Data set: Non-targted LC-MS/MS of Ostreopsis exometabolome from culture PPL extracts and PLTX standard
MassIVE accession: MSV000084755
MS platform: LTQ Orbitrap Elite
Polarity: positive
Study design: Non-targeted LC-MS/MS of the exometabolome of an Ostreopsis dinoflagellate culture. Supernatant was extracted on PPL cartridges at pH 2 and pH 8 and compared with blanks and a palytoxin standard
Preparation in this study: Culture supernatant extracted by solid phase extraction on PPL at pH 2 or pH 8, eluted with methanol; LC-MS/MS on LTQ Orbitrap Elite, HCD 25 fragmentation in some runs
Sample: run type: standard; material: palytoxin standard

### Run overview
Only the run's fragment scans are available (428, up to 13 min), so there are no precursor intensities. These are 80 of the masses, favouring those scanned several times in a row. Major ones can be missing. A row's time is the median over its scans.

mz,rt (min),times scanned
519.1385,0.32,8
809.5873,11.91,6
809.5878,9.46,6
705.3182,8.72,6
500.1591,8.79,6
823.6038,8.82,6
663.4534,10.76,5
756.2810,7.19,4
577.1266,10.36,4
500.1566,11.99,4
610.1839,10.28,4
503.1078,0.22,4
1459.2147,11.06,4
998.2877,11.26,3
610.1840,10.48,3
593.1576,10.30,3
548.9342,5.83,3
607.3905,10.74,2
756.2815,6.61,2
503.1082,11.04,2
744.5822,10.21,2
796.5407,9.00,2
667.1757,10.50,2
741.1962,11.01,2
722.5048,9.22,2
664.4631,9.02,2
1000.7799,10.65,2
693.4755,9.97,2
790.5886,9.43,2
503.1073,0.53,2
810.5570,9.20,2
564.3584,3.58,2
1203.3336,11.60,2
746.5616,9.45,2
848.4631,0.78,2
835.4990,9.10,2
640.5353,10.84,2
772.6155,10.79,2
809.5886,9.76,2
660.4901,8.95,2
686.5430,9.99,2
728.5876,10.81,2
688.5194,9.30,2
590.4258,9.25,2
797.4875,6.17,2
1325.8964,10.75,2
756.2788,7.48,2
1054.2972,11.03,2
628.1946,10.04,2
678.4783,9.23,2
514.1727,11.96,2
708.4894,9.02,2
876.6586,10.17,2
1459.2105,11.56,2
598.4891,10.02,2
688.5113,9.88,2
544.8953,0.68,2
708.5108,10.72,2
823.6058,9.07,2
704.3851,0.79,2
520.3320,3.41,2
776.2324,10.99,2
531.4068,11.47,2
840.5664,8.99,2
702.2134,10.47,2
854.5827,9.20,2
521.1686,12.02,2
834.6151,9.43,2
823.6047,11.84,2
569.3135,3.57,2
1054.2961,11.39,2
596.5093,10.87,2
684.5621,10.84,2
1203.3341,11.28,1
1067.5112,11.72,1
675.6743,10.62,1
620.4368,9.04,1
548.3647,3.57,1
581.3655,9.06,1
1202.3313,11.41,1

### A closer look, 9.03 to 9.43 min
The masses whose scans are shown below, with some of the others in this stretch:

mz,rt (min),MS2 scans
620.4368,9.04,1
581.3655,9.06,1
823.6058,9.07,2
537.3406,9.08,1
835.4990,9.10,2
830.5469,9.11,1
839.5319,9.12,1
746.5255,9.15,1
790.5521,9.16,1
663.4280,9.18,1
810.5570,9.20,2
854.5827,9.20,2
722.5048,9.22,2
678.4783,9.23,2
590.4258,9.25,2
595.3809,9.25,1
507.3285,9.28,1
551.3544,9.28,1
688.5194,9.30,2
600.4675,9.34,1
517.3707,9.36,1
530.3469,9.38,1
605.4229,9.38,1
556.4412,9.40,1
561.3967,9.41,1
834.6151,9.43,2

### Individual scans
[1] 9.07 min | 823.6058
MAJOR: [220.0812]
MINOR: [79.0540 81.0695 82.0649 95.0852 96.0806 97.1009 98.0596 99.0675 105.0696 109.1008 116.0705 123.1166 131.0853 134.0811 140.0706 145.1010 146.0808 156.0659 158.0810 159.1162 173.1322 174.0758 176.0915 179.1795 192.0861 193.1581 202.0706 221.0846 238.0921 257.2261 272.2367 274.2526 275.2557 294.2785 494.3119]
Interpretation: Low-mass fragments fit 158.0810 C7H12NO3+, 95.0852 C7H11+, 81.0695 C6H9+.

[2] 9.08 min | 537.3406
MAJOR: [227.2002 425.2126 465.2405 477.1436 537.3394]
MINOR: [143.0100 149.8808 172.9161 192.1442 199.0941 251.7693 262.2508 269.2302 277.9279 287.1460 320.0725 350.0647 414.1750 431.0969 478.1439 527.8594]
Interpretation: The ion is C28H50NaO8+. This scan alone may not settle the call.

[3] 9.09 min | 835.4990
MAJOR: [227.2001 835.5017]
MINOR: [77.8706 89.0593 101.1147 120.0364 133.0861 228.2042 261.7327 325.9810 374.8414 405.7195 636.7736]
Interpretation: Low-mass fragments fit 133.0861 C6H13O3+, 89.0593 C4H9O2+.

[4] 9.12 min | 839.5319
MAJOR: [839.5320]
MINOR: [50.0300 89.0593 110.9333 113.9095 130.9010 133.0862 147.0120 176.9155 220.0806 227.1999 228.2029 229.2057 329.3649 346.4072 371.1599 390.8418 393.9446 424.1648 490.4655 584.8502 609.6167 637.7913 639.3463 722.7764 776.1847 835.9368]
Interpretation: Tentative composition C40H80NaO16+. This ion alone may not settle the call.

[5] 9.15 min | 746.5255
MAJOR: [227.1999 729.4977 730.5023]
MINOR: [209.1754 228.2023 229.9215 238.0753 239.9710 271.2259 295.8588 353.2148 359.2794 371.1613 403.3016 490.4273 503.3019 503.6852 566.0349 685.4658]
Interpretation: [M+NH4]+ of C36H72O14; a weak lead is CCCCCCCCCCCC(=O)OCCOCCOCCOCCOCCOCCOCCOCCOCCOCCOCCOCCO or something close to it. (p = 0.68).
Assigned peaks: m/z 729.4977 C36H73O14+; m/z 359.2794 C20H39O5+; m/z 271.2259 C16H31O3+; m/z 227.1999 C14H27O2+

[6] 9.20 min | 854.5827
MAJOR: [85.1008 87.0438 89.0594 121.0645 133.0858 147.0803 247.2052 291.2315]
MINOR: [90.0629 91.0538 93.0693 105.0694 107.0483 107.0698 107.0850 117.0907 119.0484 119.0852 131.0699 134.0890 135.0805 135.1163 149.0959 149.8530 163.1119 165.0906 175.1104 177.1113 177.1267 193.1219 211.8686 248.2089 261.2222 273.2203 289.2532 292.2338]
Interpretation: [M+NH4]+ of C43H80O15; a weak lead is CCCCCCCCCc1ccc(OCCOCCOCCOCCOCCOCCOCCOCCOCCOCCOCCOCCOCCOCCO)cc1 or something close to it. (p = 0.50).
Assigned peaks: m/z 291.2315 C19H31O2+; m/z 247.2052 C17H27O+; m/z 177.1113 C8H17O4+; m/z 165.0906 C10H13O2+; m/z 163.1119 C11H15O+; m/z 149.0959 C10H13O+; m/z 147.0803 C10H11O+; m/z 135.0805 C9H11O+; m/z 133.0858 C6H13O3+; m/z 131.0699 C6H11O3+; m/z 121.0645 C8H9O+; m/z 119.0852 C9H11+; m/z 117.0907 C6H13O2+; m/z 107.0698 C4H11O3+; m/z 91.0538 C7H7+; m/z 89.0594 C4H9O2+; m/z 87.0438 C4H7O2+; m/z 85.1008 C6H13+
Structure candidates for C43H80O15 [M+NH4]+, most likely first: 0.41 CCCCCCCCCc1ccc(OCCOCCOCCOCCOCCOCCOCCOCCOCCOCCOCCOCCOCCOCCO)cc1; 0.19 CCCCCCC(C)(C)c1ccc(OCCOCCOCCOCCOCCOCCOCCOCCOCCOCCOCCOCCOCCOCCO)cc1; 0.40 not listed

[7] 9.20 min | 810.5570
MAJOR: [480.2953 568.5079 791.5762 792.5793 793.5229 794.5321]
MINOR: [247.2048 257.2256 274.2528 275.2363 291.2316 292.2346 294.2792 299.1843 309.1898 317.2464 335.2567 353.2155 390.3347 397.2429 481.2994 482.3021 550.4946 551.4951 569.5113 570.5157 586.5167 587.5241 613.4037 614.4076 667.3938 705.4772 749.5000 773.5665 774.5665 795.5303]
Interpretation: The ion is C41H80NO14+. This scan alone may not settle the call.

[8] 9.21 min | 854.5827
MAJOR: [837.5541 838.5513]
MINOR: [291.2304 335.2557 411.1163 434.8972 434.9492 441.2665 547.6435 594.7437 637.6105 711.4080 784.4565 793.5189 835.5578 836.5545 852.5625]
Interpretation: C43H84NO15+; most likely C43H80O15 as [M+NH4]+. No structure assigned. This scan alone may not settle the call. (p = 0.74).
Assigned peaks: m/z 838.5513 C42H80NO15+; m/z 837.5541 C43H81O15+; m/z 291.2304 C19H31O2+
Structure candidates for C43H80O15 [M+NH4]+, most likely first: 0.29 CCCCCCCCCc1ccc(OCCOCCOCCOCCOCCOCCOCCOCCOCCOCCOCCOCCOCCOCCO)cc1; 0.14 CCCCCCC(C)(C)c1ccc(OCCOCCOCCOCCOCCOCCOCCOCCOCCOCCOCCOCCOCCOCCO)cc1; 0.57 not listed

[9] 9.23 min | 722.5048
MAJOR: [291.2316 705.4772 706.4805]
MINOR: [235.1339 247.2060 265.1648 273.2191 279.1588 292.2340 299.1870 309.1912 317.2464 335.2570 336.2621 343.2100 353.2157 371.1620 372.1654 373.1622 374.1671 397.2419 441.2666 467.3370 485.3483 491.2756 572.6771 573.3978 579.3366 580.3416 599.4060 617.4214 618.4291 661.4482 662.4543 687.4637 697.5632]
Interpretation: Tentative composition C37H72NO12+. (p = 0.51).
Assigned peaks: m/z 705.4772 C37H69O12+; m/z 661.4482 C35H65O11+; m/z 579.3366 C28H51O12+; m/z 373.1622 C21H25O6+; m/z 372.1654 C17H26NO8+; m/z 335.2570 C21H35O3+; m/z 291.2316 C19H31O2+; m/z 247.2060 C17H27O+

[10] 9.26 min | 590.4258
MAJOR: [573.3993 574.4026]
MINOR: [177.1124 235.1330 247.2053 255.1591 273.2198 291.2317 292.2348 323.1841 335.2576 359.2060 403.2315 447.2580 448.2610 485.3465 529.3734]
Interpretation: Tentative composition C31H60NO9+. (p = 0.57).
Assigned peaks: m/z 573.3993 C31H57O9+; m/z 447.2580 C22H39O9+; m/z 291.2317 C19H31O2+
Structure candidates for C31H56O9 [M+NH4]+, most likely first: 0.13 CCCCCCCCCc1ccc(OCCOCCOCCOCCOCCOCCOCCOCCO)cc1; 0.07 CCCCCCC(C)(C)c1ccc(OCCOCCOCCOCCOCCOCCOCCOCCO)cc1; 0.80 not listed

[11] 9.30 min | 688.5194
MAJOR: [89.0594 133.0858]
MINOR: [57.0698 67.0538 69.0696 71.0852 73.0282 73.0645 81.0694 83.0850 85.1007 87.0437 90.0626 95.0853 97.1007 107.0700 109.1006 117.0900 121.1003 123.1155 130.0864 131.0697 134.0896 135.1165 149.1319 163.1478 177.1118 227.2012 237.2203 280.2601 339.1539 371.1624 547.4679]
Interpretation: C34H74NO12+; most likely C34H70O12 as [M+NH4]+. No structure assigned. (p = 0.85). Likely class: Organooxygen compounds.
Assigned peaks: m/z 177.1118 C8H17O4+; m/z 133.0858 C6H13O3+; m/z 107.0700 C4H11O3+; m/z 89.0594 C4H9O2+; m/z 87.0437 C4H7O2+
Structure candidates for C34H70O12 [M+NH4]+, most likely first: 0.36 CCCCCCCCCCCCOCCOCCOCCOCCOCCOCCOCCOCCOCCOCCOCCO; 0.04 CCCCCCCCCCC(C)OCCOCCOCCOCCOCCOCCOCCOCCOCCOCCOCCO (in silico); 0.60 not listed

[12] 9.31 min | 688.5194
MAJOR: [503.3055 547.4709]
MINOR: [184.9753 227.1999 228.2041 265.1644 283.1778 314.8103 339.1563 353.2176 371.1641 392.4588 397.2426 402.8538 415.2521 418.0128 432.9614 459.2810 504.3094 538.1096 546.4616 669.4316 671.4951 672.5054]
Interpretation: C34H74NO12+; most likely C34H70O12 as [M+NH4]+. No structure assigned. This scan alone may not settle the call. (p = 0.83).
Assigned peaks: m/z 671.4951 C34H71O12+; m/z 503.3055 C22H47O12+; m/z 459.2810 C20H43O11+; m/z 415.2521 C18H39O10+; m/z 227.1999 C14H27O2+
Structure candidates for C34H70O12 [M+NH4]+, most likely first: 0.29 CCCCCCCCCCCCOCCOCCOCCOCCOCCOCCOCCOCCOCCOCCOCCO; 0.03 CCCCCCCCCCC(C)OCCOCCOCCOCCOCCOCCOCCOCCOCCOCCOCCO (in silico); 0.68 not listed

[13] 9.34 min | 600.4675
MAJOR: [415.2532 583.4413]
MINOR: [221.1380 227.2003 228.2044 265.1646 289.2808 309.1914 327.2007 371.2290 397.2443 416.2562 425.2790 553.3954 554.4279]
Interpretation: [M+NH4]+ of C30H62O10; a weak lead is Polidocanol, CCCCCCCCCCCCOCCOCCOCCOCCOCCOCCOCCOCCOCCO or something close to it. (p = 0.61).
Assigned peaks: m/z 583.4413 C30H63O10+; m/z 415.2532 C18H39O10+; m/z 327.2007 C14H31O8+; m/z 227.2003 C14H27O2+
Structure candidates for C30H62O10 [M+NH4]+, most likely first: 0.29 Polidocanol, CCCCCCCCCCCCOCCOCCOCCOCCOCCOCCOCCOCCOCCO; 0.06 CCCCCCCCCCC(C)OCCOCCOCCOCCOCCOCCOCCOCCOCCO (in silico); 0.65 not listed

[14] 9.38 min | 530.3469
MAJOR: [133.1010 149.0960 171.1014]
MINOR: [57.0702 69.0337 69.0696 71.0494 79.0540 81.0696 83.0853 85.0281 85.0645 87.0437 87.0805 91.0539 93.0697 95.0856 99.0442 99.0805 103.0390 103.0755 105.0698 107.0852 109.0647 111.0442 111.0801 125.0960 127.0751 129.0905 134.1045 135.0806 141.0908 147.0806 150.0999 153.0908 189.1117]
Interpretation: C31H48NO6+; most likely C31H44O6 as [M+NH4]+. No structure assigned. (p = 0.88).
Assigned peaks: m/z 189.1117 C9H17O4+; m/z 171.1014 C9H15O3+; m/z 153.0908 C9H13O2+; m/z 149.0960 C10H13O+; m/z 147.0806 C10H11O+; m/z 133.1010 C10H13+; m/z 127.0751 C7H11O2+; m/z 111.0801 C7H11O+; m/z 109.0647 C7H9O+; m/z 91.0539 C7H7+; m/z 87.0437 C4H7O2+; m/z 85.0645 C5H9O+

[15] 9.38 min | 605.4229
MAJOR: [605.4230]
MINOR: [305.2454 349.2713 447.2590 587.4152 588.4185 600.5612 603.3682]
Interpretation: Comes out with scan 13, and the two masses fit one molecule, C30H62O10, as [M+NH4]+ there and [M+Na]+ here. That would make the ion C30H62NaO10+.

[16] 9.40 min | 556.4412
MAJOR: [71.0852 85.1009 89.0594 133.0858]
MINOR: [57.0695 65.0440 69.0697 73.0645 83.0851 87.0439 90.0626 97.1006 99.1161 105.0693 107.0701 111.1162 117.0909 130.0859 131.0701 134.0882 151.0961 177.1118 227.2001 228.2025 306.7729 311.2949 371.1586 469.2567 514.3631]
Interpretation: Likely Octaethylene glycol monododecyl ether, CCCCCCCCCCCCOCCOCCOCCOCCOCCOCCOCCOCCO or a close isomer (C28H58O9, [M+NH4]+). (p = 0.74).
Assigned peaks: m/z 227.2001 C14H27O2+; m/z 177.1118 C8H17O4+; m/z 133.0858 C6H13O3+; m/z 117.0909 C6H13O2+; m/z 107.0701 C4H11O3+; m/z 89.0594 C4H9O2+; m/z 87.0439 C4H7O2+; m/z 85.1009 C6H13+; m/z 71.0852 C5H11+; m/z 57.0695 C4H9+

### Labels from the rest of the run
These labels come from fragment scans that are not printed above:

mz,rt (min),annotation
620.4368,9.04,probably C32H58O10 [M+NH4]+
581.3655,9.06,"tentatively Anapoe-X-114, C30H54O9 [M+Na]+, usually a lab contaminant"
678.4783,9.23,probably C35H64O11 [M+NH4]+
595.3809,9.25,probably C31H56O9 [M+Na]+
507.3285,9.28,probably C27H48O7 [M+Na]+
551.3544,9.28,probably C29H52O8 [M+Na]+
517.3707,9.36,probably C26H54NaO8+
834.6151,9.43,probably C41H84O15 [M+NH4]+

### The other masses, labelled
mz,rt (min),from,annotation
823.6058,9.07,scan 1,unknown
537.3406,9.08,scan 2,probably C28H50NaO8+
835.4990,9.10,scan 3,unknown
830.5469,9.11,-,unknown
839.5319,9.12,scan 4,tentatively C40H80NaO16+
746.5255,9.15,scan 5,"tentatively CCCCCCCCCCCC(=O)OCCOCCOCCOCCOCCOCCOCCOCCOCCOCCOCCOCCO or an isomer, C36H72O14 [M+NH4]+, usually a lab contaminant"
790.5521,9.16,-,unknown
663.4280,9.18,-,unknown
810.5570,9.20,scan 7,probably C41H80NO14+
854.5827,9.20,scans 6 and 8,"tentatively CCCCCCCCCc1ccc(OCCOCCOCCOCCOCCOCCOCCOCCOCCOCCOCCOCCOCCOCCO)cc1 or an isomer, C43H80O15 [M+NH4]+, usually a lab contaminant"
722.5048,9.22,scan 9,tentatively C37H72NO12+
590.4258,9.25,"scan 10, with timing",probably [M+NH4]+ of the molecule that gives 595.3809 (C31H56O9)
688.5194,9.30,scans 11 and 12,probably C34H70O12 [M+NH4]+
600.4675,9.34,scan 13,"tentatively Polidocanol or an isomer, C30H62O10 [M+NH4]+, usually a lab contaminant"
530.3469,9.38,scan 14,probably C31H44O6 [M+NH4]+
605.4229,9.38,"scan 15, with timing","probably [M+Na]+ of the molecule that gives 600.4675 (tentatively Polidocanol or an isomer), usually a lab contaminant"
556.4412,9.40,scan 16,"likely Octaethylene glycol monododecyl ether or an isomer, C28H58O9 [M+NH4]+, usually a lab contaminant"
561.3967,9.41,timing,"probably [M+Na]+ of the molecule that gives 556.4412 (likely Octaethylene glycol monododecyl ether or an isomer), usually a lab contaminant"

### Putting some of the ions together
- At 9.25 min, 2 masses probably come from one molecule, C31H56O9: 595.3809 [M+Na]+ and 590.4258 [M+NH4]+.
- At 9.34 min, 2 masses probably come from one molecule, tentatively Polidocanol or an isomer (C30H62O10), usually a lab contaminant: 600.4675 [M+NH4]+ and 605.4229 [M+Na]+.
- At 9.40 min, 2 masses probably come from one molecule, likely Octaethylene glycol monododecyl ether or an isomer (C28H58O9), usually a lab contaminant: 556.4412 [M+NH4]+ and 561.3967 [M+Na]+.